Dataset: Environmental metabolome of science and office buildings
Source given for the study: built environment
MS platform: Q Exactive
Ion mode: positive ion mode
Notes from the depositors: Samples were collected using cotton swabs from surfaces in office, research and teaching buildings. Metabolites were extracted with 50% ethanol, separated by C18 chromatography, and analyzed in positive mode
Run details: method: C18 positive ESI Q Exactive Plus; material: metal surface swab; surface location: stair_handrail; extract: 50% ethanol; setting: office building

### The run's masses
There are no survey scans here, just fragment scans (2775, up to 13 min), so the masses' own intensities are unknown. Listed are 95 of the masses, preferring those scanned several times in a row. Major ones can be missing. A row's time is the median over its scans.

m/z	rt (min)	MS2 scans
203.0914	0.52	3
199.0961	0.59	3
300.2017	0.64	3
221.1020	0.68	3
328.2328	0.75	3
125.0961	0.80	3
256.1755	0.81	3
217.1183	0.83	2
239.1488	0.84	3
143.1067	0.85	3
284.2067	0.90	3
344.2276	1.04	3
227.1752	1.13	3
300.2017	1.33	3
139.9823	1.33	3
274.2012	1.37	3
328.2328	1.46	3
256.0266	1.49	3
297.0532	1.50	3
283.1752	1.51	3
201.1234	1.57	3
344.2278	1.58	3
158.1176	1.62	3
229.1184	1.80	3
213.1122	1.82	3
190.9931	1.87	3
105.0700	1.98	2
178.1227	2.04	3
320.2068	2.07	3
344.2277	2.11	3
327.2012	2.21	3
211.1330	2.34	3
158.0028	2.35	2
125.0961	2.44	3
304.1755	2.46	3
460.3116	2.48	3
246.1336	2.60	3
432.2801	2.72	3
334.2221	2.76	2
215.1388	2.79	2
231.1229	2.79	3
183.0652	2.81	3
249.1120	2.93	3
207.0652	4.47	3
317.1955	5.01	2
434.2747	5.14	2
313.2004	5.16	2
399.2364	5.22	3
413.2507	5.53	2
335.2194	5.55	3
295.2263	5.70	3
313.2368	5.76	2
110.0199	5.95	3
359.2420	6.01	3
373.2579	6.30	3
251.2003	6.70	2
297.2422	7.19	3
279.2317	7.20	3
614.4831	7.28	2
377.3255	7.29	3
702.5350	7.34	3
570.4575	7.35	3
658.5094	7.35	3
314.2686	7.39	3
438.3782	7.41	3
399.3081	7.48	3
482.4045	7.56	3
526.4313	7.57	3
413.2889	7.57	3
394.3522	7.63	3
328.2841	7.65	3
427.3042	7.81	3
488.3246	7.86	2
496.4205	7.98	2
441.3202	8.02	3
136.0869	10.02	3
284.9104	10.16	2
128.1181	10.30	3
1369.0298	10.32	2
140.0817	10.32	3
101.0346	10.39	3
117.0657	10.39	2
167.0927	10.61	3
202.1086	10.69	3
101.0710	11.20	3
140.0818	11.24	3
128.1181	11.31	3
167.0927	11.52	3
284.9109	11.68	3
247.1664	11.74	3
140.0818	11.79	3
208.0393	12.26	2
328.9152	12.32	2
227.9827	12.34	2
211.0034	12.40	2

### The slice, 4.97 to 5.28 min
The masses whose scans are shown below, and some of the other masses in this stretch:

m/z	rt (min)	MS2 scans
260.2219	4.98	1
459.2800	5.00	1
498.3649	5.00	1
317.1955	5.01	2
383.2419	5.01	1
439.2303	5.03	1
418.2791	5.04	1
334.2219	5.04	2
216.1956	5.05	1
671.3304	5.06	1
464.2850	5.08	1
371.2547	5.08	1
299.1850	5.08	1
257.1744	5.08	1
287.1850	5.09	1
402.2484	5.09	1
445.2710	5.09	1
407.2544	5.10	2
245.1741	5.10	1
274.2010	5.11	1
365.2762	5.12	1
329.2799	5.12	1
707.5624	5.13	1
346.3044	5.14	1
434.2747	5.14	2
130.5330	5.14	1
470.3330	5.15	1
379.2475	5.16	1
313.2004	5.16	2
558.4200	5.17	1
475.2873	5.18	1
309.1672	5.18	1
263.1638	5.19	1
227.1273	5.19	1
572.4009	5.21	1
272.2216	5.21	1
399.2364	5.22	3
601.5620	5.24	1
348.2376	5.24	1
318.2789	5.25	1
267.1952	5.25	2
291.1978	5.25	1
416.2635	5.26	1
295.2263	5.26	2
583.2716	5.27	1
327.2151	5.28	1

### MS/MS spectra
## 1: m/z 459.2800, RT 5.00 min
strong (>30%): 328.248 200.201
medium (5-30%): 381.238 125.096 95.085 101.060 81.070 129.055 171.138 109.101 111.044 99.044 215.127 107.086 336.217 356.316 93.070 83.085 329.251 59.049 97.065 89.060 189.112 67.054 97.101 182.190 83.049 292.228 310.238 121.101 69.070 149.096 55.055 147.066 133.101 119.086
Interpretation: Best ion formula, uncertain: C20H43O11+. The call may need more than this one scan. Estimated probability 0.52.
Structure candidates for C20H42O11 [M+H]+, most likely first: decaethylene glycol, OCCOCCOCCOCCOCCOCCOCCOCCOCCOCCO (0.33) | other (0.67)
Assigned peaks: 55.055: C4H7+ | 59.049: C3H7O+ | 67.054: C5H7+ | 69.070: C5H9+ | 81.070: C6H9+ | 83.049: C5H7O+ | 83.085: C6H11+ | 89.060: C4H9O2+ | 93.070: C7H9+ | 95.085: C7H11+ | 97.065: C6H9O+ | 97.101: C7H13+ | 99.044: C5H7O2+ | 101.060: C5H9O2+ | 107.086: C8H11+ | 109.101: C8H13+ | 111.044: C6H7O2+ | 119.086: C9H11+ | 121.101: C9H13+ | 125.096: C8H13O+ | 129.055: C6H9O3+ | 133.101: C10H13+ | 147.066: C6H11O4+ | 149.096: C10H13O+ | 171.138: C10H19O2+ | 189.112: C9H17O4+ | 215.127: C11H19O4+

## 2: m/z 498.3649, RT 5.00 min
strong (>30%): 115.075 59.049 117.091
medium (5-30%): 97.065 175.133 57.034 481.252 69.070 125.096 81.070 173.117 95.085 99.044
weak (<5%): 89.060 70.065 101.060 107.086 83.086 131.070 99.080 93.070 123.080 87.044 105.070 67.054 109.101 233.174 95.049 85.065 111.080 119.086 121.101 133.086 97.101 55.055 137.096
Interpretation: C24H52NO9+; most likely C24H48O9 as [M+NH4]+. No structure assigned. Estimated probability 0.83.
Assigned peaks: 57.034: C3H5O+ | 59.049: C3H7O+ | 69.070: C5H9+ | 81.070: C6H9+ | 83.086: C6H11+ | 87.044: C4H7O2+ | 89.060: C4H9O2+ | 93.070: C7H9+ | 95.085: C7H11+ | 97.065: C6H9O+ | 99.044: C5H7O2+ | 99.080: C6H11O+ | 101.060: C5H9O2+ | 107.086: C8H11+ | 115.075: C6H11O2+ | 117.091: C6H13O2+ | 123.080: C8H11O+ | 125.096: C8H13O+ | 131.070: C6H11O3+ | 173.117: C9H17O3+ | 175.133: C9H19O3+

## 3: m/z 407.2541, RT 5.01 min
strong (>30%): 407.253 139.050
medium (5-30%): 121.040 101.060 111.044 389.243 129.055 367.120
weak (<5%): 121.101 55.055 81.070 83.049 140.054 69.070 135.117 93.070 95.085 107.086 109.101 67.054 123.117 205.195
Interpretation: C22H35N2O5+; most likely C22H34N2O5 as [M+H]+. No structure assigned. This scan alone may not settle the call. Estimated probability 0.76.
Structure candidates for C22H34N2O5 [M+H]+, most likely first: O=C(O)CCCCCCCCCCCCCCC(=O)Nc1ncccc1C(=O)O (in silico) (0.13) | other (0.87)
Assigned peaks: 55.055: C4H7+ | 81.070: C6H9+ | 83.049: C5H7O+ | 101.060: C5H9O2+ | 111.044: C6H7O2+ | 121.040: C6H5N2O+ | 121.101: C9H13+ | 129.055: C6H9O3+ | 139.050: C6H7N2O2+ | 389.243: C22H33N2O4+ | 407.253: C22H35N2O5+ precursor

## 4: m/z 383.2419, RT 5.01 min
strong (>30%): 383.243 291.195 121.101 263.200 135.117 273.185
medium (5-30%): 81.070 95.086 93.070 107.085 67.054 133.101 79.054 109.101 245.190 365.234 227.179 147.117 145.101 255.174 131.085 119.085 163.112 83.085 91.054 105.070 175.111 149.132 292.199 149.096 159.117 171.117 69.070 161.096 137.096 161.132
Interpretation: Best ion formula, uncertain: C21H35O6+. Estimated probability 0.74.
Assigned peaks: 67.054: C5H7+ | 69.070: C5H9+ | 79.054: C6H7+ | 81.070: C6H9+ | 83.085: C6H11+ | 91.054: C7H7+ | 93.070: C7H9+ | 95.086: C7H11+ | 105.070: C8H9+ | 107.085: C8H11+ | 109.101: C8H13+ | 119.085: C9H11+ | 121.101: C9H13+ | 131.085: C10H11+ | 133.101: C10H13+ | 135.117: C10H15+ | 137.096: C9H13O+ | 145.101: C11H13+ | 147.117: C11H15+ | 149.096: C10H13O+ | 149.132: C11H17+ | 159.117: C12H15+ | 161.096: C11H13O+ | 161.132: C12H17+ | 163.112: C11H15O+ | 171.117: C13H15+ | 175.111: C12H15O+ | 245.190: C17H25O+ | 255.174: C18H23O+ | 263.200: C17H27O2+ | 273.185: C18H25O2+ | 291.195: C18H27O3+ | 383.243: C21H35O6+ precursor

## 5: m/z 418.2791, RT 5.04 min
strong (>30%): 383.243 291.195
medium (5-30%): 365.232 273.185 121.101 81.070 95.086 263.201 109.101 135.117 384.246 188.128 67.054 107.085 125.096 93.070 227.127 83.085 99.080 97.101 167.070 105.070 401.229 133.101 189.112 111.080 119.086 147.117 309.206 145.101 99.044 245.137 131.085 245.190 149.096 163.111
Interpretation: A weak lead: MG 18:3;O3, C21H36O7, [M+NH4]+. Estimated probability 0.54.
Assigned peaks: 67.054: C5H7+ | 81.070: C6H9+ | 83.085: C6H11+ | 93.070: C7H9+ | 95.086: C7H11+ | 97.101: C7H13+ | 99.044: C5H7O2+ | 99.080: C6H11O+ | 105.070: C8H9+ | 107.085: C8H11+ | 109.101: C8H13+ | 111.080: C7H11O+ | 119.086: C9H11+ | 121.101: C9H13+ | 125.096: C8H13O+ | 131.085: C10H11+ | 133.101: C10H13+ | 135.117: C10H15+ | 145.101: C11H13+ | 147.117: C11H15+ | 149.096: C10H13O+ | 163.111: C11H15O+ | 167.070: C9H11O3+ | 188.128: C9H18NO3+ | 189.112: C9H17O4+ | 227.127: C12H19O4+ | 273.185: C18H25O2+ | 291.195: C18H27O3+ | 309.206: C18H29O4+ | 365.232: C21H33O5+ | 383.243: C21H35O6+

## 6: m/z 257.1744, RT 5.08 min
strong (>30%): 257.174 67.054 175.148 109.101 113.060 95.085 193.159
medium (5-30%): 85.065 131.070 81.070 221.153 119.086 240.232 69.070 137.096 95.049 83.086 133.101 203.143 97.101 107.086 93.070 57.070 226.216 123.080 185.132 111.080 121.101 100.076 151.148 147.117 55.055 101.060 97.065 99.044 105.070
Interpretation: A weak lead: FA 14:2;O2, C14H24O4, [M+H]+. Estimated probability 0.70.
Assigned peaks: 55.055: C4H7+ | 57.070: C4H9+ | 67.054: C5H7+ | 69.070: C5H9+ | 81.070: C6H9+ | 83.086: C6H11+ | 85.065: C5H9O+ | 93.070: C7H9+ | 95.049: C6H7O+ | 95.085: C7H11+ | 97.065: C6H9O+ | 97.101: C7H13+ | 99.044: C5H7O2+ | 101.060: C5H9O2+ | 105.070: C8H9+ | 107.086: C8H11+ | 109.101: C8H13+ | 111.080: C7H11O+ | 113.060: C6H9O2+ | 119.086: C9H11+ | 121.101: C9H13+ | 123.080: C8H11O+ | 131.070: C6H11O3+ | 133.101: C10H13+ | 137.096: C9H13O+ | 147.117: C11H15+ | 151.148: C11H19+ | 175.148: C13H19+ | 185.132: C14H17+ | 193.159: C13H21O+ | 203.143: C14H19O+ | 221.153: C14H21O2+ | 257.174: C14H25O4+ precursor

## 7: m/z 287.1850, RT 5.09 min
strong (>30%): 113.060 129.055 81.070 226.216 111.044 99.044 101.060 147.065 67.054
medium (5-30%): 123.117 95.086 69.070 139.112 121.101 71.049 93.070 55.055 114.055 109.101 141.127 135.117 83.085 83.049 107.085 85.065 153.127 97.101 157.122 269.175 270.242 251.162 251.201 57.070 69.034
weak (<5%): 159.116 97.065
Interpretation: The ion is C15H27O5+. Estimated probability 0.93.
Assigned peaks: 55.055: C4H7+ | 57.070: C4H9+ | 67.054: C5H7+ | 69.034: C4H5O+ | 69.070: C5H9+ | 71.049: C4H7O+ | 81.070: C6H9+ | 83.049: C5H7O+ | 83.085: C6H11+ | 85.065: C5H9O+ | 93.070: C7H9+ | 95.086: C7H11+ | 97.065: C6H9O+ | 97.101: C7H13+ | 99.044: C5H7O2+ | 101.060: C5H9O2+ | 107.085: C8H11+ | 109.101: C8H13+ | 111.044: C6H7O2+ | 113.060: C6H9O2+ | 121.101: C9H13+ | 123.117: C9H15+ | 129.055: C6H9O3+ | 135.117: C10H15+ | 139.112: C9H15O+ | 141.127: C9H17O+ | 147.065: C6H11O4+ | 153.127: C10H17O+ | 157.122: C9H17O2+ | 159.116: C12H15+ | 269.175: C15H25O4+

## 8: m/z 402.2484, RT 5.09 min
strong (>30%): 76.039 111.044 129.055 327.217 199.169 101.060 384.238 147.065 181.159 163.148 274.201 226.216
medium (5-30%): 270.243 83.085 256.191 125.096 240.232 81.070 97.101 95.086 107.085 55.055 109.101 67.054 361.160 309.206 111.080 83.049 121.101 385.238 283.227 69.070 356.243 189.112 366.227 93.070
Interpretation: C20H36NO7+; most likely C20H35NO7 as [M+H]+. No structure assigned. Estimated probability 1.00. Likely class: Carboxylic acids and derivatives.
Structure candidates for C20H35NO7 [M+H]+, most likely first: O=C(O)CCCCC(=O)OCCCCCCCCCCCC(=O)NCC(=O)O (in silico) (0.18) | other (0.82)
Assigned peaks: 55.055: C4H7+ | 67.054: C5H7+ | 69.070: C5H9+ | 76.039: C2H6NO2+ | 81.070: C6H9+ | 83.049: C5H7O+ | 83.085: C6H11+ | 93.070: C7H9+ | 95.086: C7H11+ | 97.101: C7H13+ | 101.060: C5H9O2+ | 107.085: C8H11+ | 109.101: C8H13+ | 111.044: C6H7O2+ | 111.080: C7H11O+ | 121.101: C9H13+ | 125.096: C8H13O+ | 129.055: C6H9O3+ | 147.065: C6H11O4+ | 163.148: C12H19+ | 181.159: C12H21O+ | 189.112: C9H17O4+ | 199.169: C12H23O2+ | 226.216: C14H28NO+ | 240.232: C15H30NO+ | 256.191: C14H26NO3+ | 270.243: C16H32NO2+ | 274.201: C14H28NO4+ | 283.227: C17H31O3+ | 309.206: C18H29O4+ | 327.217: C18H31O5+ | 356.243: C19H34NO5+ | 366.227: C20H32NO5+ | 384.238: C20H34NO6+

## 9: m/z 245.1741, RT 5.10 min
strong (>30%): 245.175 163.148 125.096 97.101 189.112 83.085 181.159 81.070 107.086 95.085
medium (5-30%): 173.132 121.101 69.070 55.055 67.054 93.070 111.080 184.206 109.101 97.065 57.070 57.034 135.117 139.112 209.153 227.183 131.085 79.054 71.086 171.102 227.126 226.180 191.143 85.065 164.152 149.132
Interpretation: C13H24O4, [M+H]+: Brassylic acid or an isomer (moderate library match). O=C(O)CCCCCCCCCCCC(=O)O Chain, branch and double-bond positions are not determined.
Assigned peaks: 55.055: C4H7+ | 57.070: C4H9+ | 67.054: C5H7+ | 69.070: C5H9+ | 71.086: C5H11+ | 79.054: C6H7+ | 81.070: C6H9+ | 83.085: C6H11+ | 85.065: C5H9O+ | 93.070: C7H9+ | 95.085: C7H11+ | 97.065: C6H9O+ | 97.101: C7H13+ | 107.086: C8H11+ | 109.101: C8H13+ | 111.080: C7H11O+ | 121.101: C9H13+ | 125.096: C8H13O+ | 131.085: C10H11+ | 135.117: C10H15+ | 139.112: C9H15O+ | 149.132: C11H17+ | 163.148: C12H19+ | 173.132: C13H17+ | 181.159: C12H21O+ | 191.143: C13H19O+ | 209.153: C13H21O2+ | 245.175: C13H25O4+ precursor

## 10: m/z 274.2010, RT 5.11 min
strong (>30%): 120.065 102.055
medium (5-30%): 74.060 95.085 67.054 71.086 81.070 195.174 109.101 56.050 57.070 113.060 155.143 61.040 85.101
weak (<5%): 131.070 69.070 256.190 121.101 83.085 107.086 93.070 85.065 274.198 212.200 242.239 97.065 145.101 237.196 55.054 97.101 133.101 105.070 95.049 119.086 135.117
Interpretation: Comes out with scan 6, and the two masses fit one molecule, C14H24O4, as [M+H]+ there and [M+NH4]+ here. So this ion is probably C14H28NO4+.
Assigned peaks: 56.050: C3H6N+ | 57.070: C4H9+ | 67.054: C5H7+ | 69.070: C5H9+ | 71.086: C5H11+ | 74.060: C3H8NO+ | 81.070: C6H9+ | 85.101: C6H13+ | 95.085: C7H11+ | 102.055: C4H8NO2+ | 109.101: C8H13+ | 113.060: C6H9O2+ | 120.065: C4H10NO3+ | 131.070: C6H11O3+ | 155.143: C10H19O+ | 195.174: C13H23O+ | 256.190: C14H26NO3+ | 274.198: C14H28NO4+ precursor

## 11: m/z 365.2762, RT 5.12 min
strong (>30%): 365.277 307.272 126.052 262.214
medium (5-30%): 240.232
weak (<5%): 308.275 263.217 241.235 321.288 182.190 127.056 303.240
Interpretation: Lauramidopropyl betaine, CCCCCCCCCCCC(=O)NCCC[N+](C)(C)CC(=O)[O-] or a close isomer (C19H38N2O3, [M+Na]+). Estimated probability 0.94. Likely class: Carboxylic acids and derivatives.
Assigned peaks: 126.052: C4H9NNaO2+ | 240.232: C15H30NO+ | 262.214: C15H29NNaO+ | 307.272: C17H36N2NaO+ | 365.277: C19H38N2NaO3+ precursor

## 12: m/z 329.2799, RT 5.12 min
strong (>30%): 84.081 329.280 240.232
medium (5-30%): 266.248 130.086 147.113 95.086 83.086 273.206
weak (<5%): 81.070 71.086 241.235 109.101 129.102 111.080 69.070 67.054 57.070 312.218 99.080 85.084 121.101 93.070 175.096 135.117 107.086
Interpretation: C18H37N2O3+; most likely C18H36N2O3 as [M+H]+. No structure assigned. Estimated probability 0.88. Likely class: Carboxylic acids and derivatives.
Structure candidates for C18H36N2O3 [M+H]+, most likely first: Lauroyl Lysine, CCCCCCCCCCCC(=O)NCCCCC(N)C(=O)O (0.26) | Lys-C12:0, CCCCCCCCCCCC(=O)NC(CCCCN)C(=O)O (0.08) | other (0.66)
Assigned peaks: 71.086: C5H11+ | 81.070: C6H9+ | 83.086: C6H11+ | 84.081: C5H10N+ | 95.086: C7H11+ | 130.086: C6H12NO2+ | 147.113: C6H15N2O2+ | 240.232: C15H30NO+ | 266.248: C17H32NO+ | 329.280: C18H37N2O3+ precursor

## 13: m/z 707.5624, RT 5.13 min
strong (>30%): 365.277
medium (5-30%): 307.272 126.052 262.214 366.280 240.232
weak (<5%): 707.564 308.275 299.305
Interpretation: Appears at about the same time as scan 11, and the two masses fit one molecule, C19H38N2O3, as [M+Na]+ there and [2M+Na]+ here. So this ion is probably C38H76N4NaO6+.
Assigned peaks: 126.052: C4H9NNaO2+ | 240.232: C15H30NO+ | 262.214: C15H29NNaO+ | 307.272: C17H36N2NaO+ | 707.564: C38H76N4NaO6+ precursor

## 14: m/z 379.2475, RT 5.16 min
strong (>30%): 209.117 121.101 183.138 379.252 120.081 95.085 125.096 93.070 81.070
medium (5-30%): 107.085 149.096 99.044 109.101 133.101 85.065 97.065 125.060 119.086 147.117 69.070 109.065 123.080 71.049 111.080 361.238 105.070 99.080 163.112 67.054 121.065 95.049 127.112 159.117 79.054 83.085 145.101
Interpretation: Level 4: C22H35O5+.
Assigned peaks: 67.054: C5H7+ | 69.070: C5H9+ | 71.049: C4H7O+ | 79.054: C6H7+ | 81.070: C6H9+ | 83.085: C6H11+ | 85.065: C5H9O+ | 93.070: C7H9+ | 95.049: C6H7O+ | 95.085: C7H11+ | 97.065: C6H9O+ | 99.044: C5H7O2+ | 99.080: C6H11O+ | 105.070: C8H9+ | 107.085: C8H11+ | 109.065: C7H9O+ | 109.101: C8H13+ | 111.080: C7H11O+ | 119.086: C9H11+ | 121.065: C8H9O+ | 121.101: C9H13+ | 123.080: C8H11O+ | 125.060: C7H9O2+ | 125.096: C8H13O+ | 127.112: C8H15O+ | 133.101: C10H13+ | 145.101: C11H13+ | 147.117: C11H15+ | 149.096: C10H13O+ | 159.117: C12H15+ | 163.112: C11H15O+ | 183.138: C11H19O2+ | 209.117: C12H17O3+ | 361.238: C22H33O4+

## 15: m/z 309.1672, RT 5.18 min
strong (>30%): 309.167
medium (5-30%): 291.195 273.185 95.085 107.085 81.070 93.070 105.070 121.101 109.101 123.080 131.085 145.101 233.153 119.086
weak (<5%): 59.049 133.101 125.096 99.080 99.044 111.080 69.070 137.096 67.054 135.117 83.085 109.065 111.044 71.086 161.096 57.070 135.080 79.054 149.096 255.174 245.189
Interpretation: Best ion formula, uncertain: C15H26NaO5+. Another ion of the same compound would help confirm this. Estimated probability 0.76.
Assigned peaks: 57.070: C4H9+ | 59.049: C3H7O+ | 67.054: C5H7+ | 69.070: C5H9+ | 71.086: C5H11+ | 79.054: C6H7+ | 81.070: C6H9+ | 83.085: C6H11+ | 93.070: C7H9+ | 95.085: C7H11+ | 99.044: C5H7O2+ | 99.080: C6H11O+ | 105.070: C8H9+ | 107.085: C8H11+ | 109.065: C7H9O+ | 109.101: C8H13+ | 111.044: C6H7O2+ | 111.080: C7H11O+ | 119.086: C9H11+ | 121.101: C9H13+ | 123.080: C8H11O+ | 125.096: C8H13O+ | 131.085: C10H11+ | 133.101: C10H13+ | 135.080: C9H11O+ | 135.117: C10H15+ | 137.096: C9H13O+ | 145.101: C11H13+ | 149.096: C10H13O+ | 161.096: C11H13O+ | 233.153: C15H21O2+ | 309.167: C15H26NaO5+ precursor

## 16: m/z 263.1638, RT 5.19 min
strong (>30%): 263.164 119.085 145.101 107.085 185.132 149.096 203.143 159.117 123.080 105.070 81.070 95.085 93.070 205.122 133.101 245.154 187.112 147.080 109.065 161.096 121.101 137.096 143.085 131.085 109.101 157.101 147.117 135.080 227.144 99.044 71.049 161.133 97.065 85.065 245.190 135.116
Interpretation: The ion is C16H23O3+. Estimated probability 1.00.
Assigned peaks: 71.049: C4H7O+ | 81.070: C6H9+ | 85.065: C5H9O+ | 93.070: C7H9+ | 95.085: C7H11+ | 97.065: C6H9O+ | 99.044: C5H7O2+ | 105.070: C8H9+ | 107.085: C8H11+ | 109.065: C7H9O+ | 109.101: C8H13+ | 119.085: C9H11+ | 121.101: C9H13+ | 123.080: C8H11O+ | 131.085: C10H11+ | 133.101: C10H13+ | 135.080: C9H11O+ | 135.116: C10H15+ | 137.096: C9H13O+ | 143.085: C11H11+ | 145.101: C11H13+ | 147.080: C10H11O+ | 147.117: C11H15+ | 149.096: C10H13O+ | 157.101: C12H13+ | 159.117: C12H15+ | 161.096: C11H13O+ | 161.133: C12H17+ | 185.132: C14H17+ | 187.112: C13H15O+ | 203.143: C14H19O+ | 205.122: C13H17O2+ | 227.144: C16H19O+ | 245.154: C16H21O2+ | 263.164: C16H23O3+ precursor

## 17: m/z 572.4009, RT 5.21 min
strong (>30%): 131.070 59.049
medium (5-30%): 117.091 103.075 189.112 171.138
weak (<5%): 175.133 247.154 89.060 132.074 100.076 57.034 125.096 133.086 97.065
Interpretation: C27H58NO11+; most likely C27H54O11 as [M+NH4]+. No structure assigned. Estimated probability 0.97.
Structure candidates for C27H54O11 [M+NH4]+, most likely first: CC(O)COC(C)COC(C)COC(C)COC(C)COC(C)COC(C)COC(C)COC(C)C(=O)O (in silico) (0.10) | CC(O)COC(C)COC(C)COC(C)C(=O)OC(C)COC(C)COC(C)COC(C)COC(C)CO (0.08) | CC(O)COC(C)COC(C)COC(C)COC(C)COC(C)COC(C)COC(C)COCCC(=O)O (0.07) | other (0.75)
Assigned peaks: 59.049: C3H7O+ | 103.075: C5H11O2+ | 117.091: C6H13O2+ | 131.070: C6H11O3+ | 171.138: C10H19O2+ | 175.133: C9H19O3+ | 189.112: C9H17O4+

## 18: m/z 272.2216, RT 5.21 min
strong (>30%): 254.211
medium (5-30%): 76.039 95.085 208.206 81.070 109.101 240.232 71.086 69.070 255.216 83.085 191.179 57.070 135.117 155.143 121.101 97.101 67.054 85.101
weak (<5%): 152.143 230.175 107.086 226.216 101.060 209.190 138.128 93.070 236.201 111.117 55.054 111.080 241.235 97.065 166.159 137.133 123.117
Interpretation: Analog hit: 3-hydroxytetradecanoyl glycine | CCCCCCCCCCCC(O)CC(=O)NCC(=O)O | [M+H]+ | delta -30.0106 | -CH2O. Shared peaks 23, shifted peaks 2. Formula C15H29NO3, [M+H]+. The formula is firmer than the structure.
Assigned peaks: 55.054: C4H7+ | 57.070: C4H9+ | 67.054: C5H7+ | 69.070: C5H9+ | 71.086: C5H11+ | 76.039: C2H6NO2+ | 81.070: C6H9+ | 83.085: C6H11+ | 85.101: C6H13+ | 93.070: C7H9+ | 95.085: C7H11+ | 97.065: C6H9O+ | 97.101: C7H13+ | 107.086: C8H11+ | 109.101: C8H13+ | 111.080: C7H11O+ | 111.117: C8H15+ | 121.101: C9H13+ | 123.117: C9H15+ | 135.117: C10H15+ | 191.179: C14H23+ | 208.206: C14H26N+ | 209.190: C14H25O+ | 254.211: C15H28NO2+

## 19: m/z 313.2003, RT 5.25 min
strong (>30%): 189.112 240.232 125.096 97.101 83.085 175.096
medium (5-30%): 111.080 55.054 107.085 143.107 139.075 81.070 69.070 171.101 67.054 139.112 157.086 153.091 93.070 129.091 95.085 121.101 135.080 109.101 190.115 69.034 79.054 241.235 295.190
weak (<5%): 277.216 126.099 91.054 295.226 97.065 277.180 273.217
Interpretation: Best ion formula, uncertain: C17H29O5+. Estimated probability 0.88.
Assigned peaks: 55.054: C4H7+ | 67.054: C5H7+ | 69.034: C4H5O+ | 69.070: C5H9+ | 79.054: C6H7+ | 81.070: C6H9+ | 83.085: C6H11+ | 93.070: C7H9+ | 95.085: C7H11+ | 97.101: C7H13+ | 107.085: C8H11+ | 109.101: C8H13+ | 111.080: C7H11O+ | 121.101: C9H13+ | 125.096: C8H13O+ | 129.091: C7H13O2+ | 135.080: C9H11O+ | 139.075: C8H11O2+ | 139.112: C9H15O+ | 143.107: C8H15O2+ | 153.091: C9H13O2+ | 157.086: C8H13O3+ | 171.101: C9H15O3+ | 175.096: C8H15O4+ | 189.112: C9H17O4+ | 295.190: C17H27O4+

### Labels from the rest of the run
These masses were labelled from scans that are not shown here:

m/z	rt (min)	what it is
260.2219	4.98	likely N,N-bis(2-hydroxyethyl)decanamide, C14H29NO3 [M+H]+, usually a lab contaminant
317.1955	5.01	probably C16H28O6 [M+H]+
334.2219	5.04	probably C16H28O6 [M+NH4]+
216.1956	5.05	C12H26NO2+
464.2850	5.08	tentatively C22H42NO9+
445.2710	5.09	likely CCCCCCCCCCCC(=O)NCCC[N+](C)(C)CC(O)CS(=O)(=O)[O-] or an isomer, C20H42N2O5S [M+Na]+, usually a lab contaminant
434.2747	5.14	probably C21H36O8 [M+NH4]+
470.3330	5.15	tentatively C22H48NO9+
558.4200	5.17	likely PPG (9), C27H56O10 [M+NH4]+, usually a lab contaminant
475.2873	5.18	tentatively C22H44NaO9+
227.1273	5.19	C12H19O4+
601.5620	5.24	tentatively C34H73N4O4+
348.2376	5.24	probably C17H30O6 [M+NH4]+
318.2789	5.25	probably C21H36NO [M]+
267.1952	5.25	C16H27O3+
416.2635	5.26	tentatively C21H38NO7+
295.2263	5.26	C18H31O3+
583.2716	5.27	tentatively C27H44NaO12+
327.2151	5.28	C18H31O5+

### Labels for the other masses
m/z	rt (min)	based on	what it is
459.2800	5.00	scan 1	tentatively C20H43O11+
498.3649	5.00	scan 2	probably C24H48O9 [M+NH4]+
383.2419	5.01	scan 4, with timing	probably [M+H-H2O]+ of the molecule that gives 418.2791 (tentatively MG 18:3;O3)
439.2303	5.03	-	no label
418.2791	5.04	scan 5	tentatively MG 18:3;O3, C21H36O7 [M+NH4]+
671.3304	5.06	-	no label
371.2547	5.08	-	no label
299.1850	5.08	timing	probably [M+H-H2O]+ of the molecule that gives 317.1955 (C16H28O6)
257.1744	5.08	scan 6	tentatively FA 14:2;O2, C14H24O4 [M+H]+
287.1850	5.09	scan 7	C15H27O5+
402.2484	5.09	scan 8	probably C20H35NO7 [M+H]+
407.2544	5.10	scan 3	probably C22H34N2O5 [M+H]+
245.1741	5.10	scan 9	tentatively Brassylic acid or an isomer, C13H24O4 [M+H]+, usually a lab contaminant
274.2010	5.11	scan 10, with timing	probably [M+NH4]+ of the molecule that gives 257.1744 (tentatively FA 14:2;O2)
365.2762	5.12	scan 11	Lauramidopropyl betaine or an isomer, C19H38N2O3 [M+Na]+, usually a lab contaminant
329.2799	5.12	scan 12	probably C18H36N2O3 [M+H]+
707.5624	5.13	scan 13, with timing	probably [2M+Na]+ of the molecule that gives 365.2762 (Lauramidopropyl betaine or an isomer), usually a lab contaminant
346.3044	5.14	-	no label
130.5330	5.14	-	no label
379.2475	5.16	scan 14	C22H35O5+
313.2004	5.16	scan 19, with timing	probably [M+H-H2O]+ of the molecule that gives 348.2376 (C17H30O6)
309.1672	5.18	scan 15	tentatively C15H26NaO5+
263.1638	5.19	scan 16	C16H23O3+
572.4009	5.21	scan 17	probably C27H54O11 [M+NH4]+
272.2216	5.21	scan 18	probably C15H29NO3 [M+H]+
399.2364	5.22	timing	probably [M+H-H2O]+ of the molecule that gives 434.2747 (C21H36O8)
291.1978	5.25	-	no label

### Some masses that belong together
- At 5.01 min, 2 masses probably come from one molecule, C16H28O6: 317.1955 [M+H]+ and 299.1850 [M+H-H2O]+.
- At 5.04 min, 2 masses probably come from one molecule, tentatively MG 18:3;O3 (C21H36O7): 418.2791 [M+NH4]+ and 383.2419 [M+H-H2O]+.
- At 5.08 min, 2 masses probably come from one molecule, tentatively FA 14:2;O2 (C14H24O4): 257.1744 [M+H]+ and 274.2010 [M+NH4]+.
- At 5.12 min, 2 masses probably come from one molecule, Lauramidopropyl betaine or an isomer (C19H38N2O3), usually a lab contaminant: 365.2762 [M+Na]+ and 707.5624 [2M+Na]+.
- At 5.14 min, 2 masses probably come from one molecule, C21H36O8: 434.2747 [M+NH4]+ and 399.2364 [M+H-H2O]+.
- At 5.24 min, 2 masses probably come from one molecule, C17H30O6: 348.2376 [M+NH4]+ and 313.2004 [M+H-H2O]+.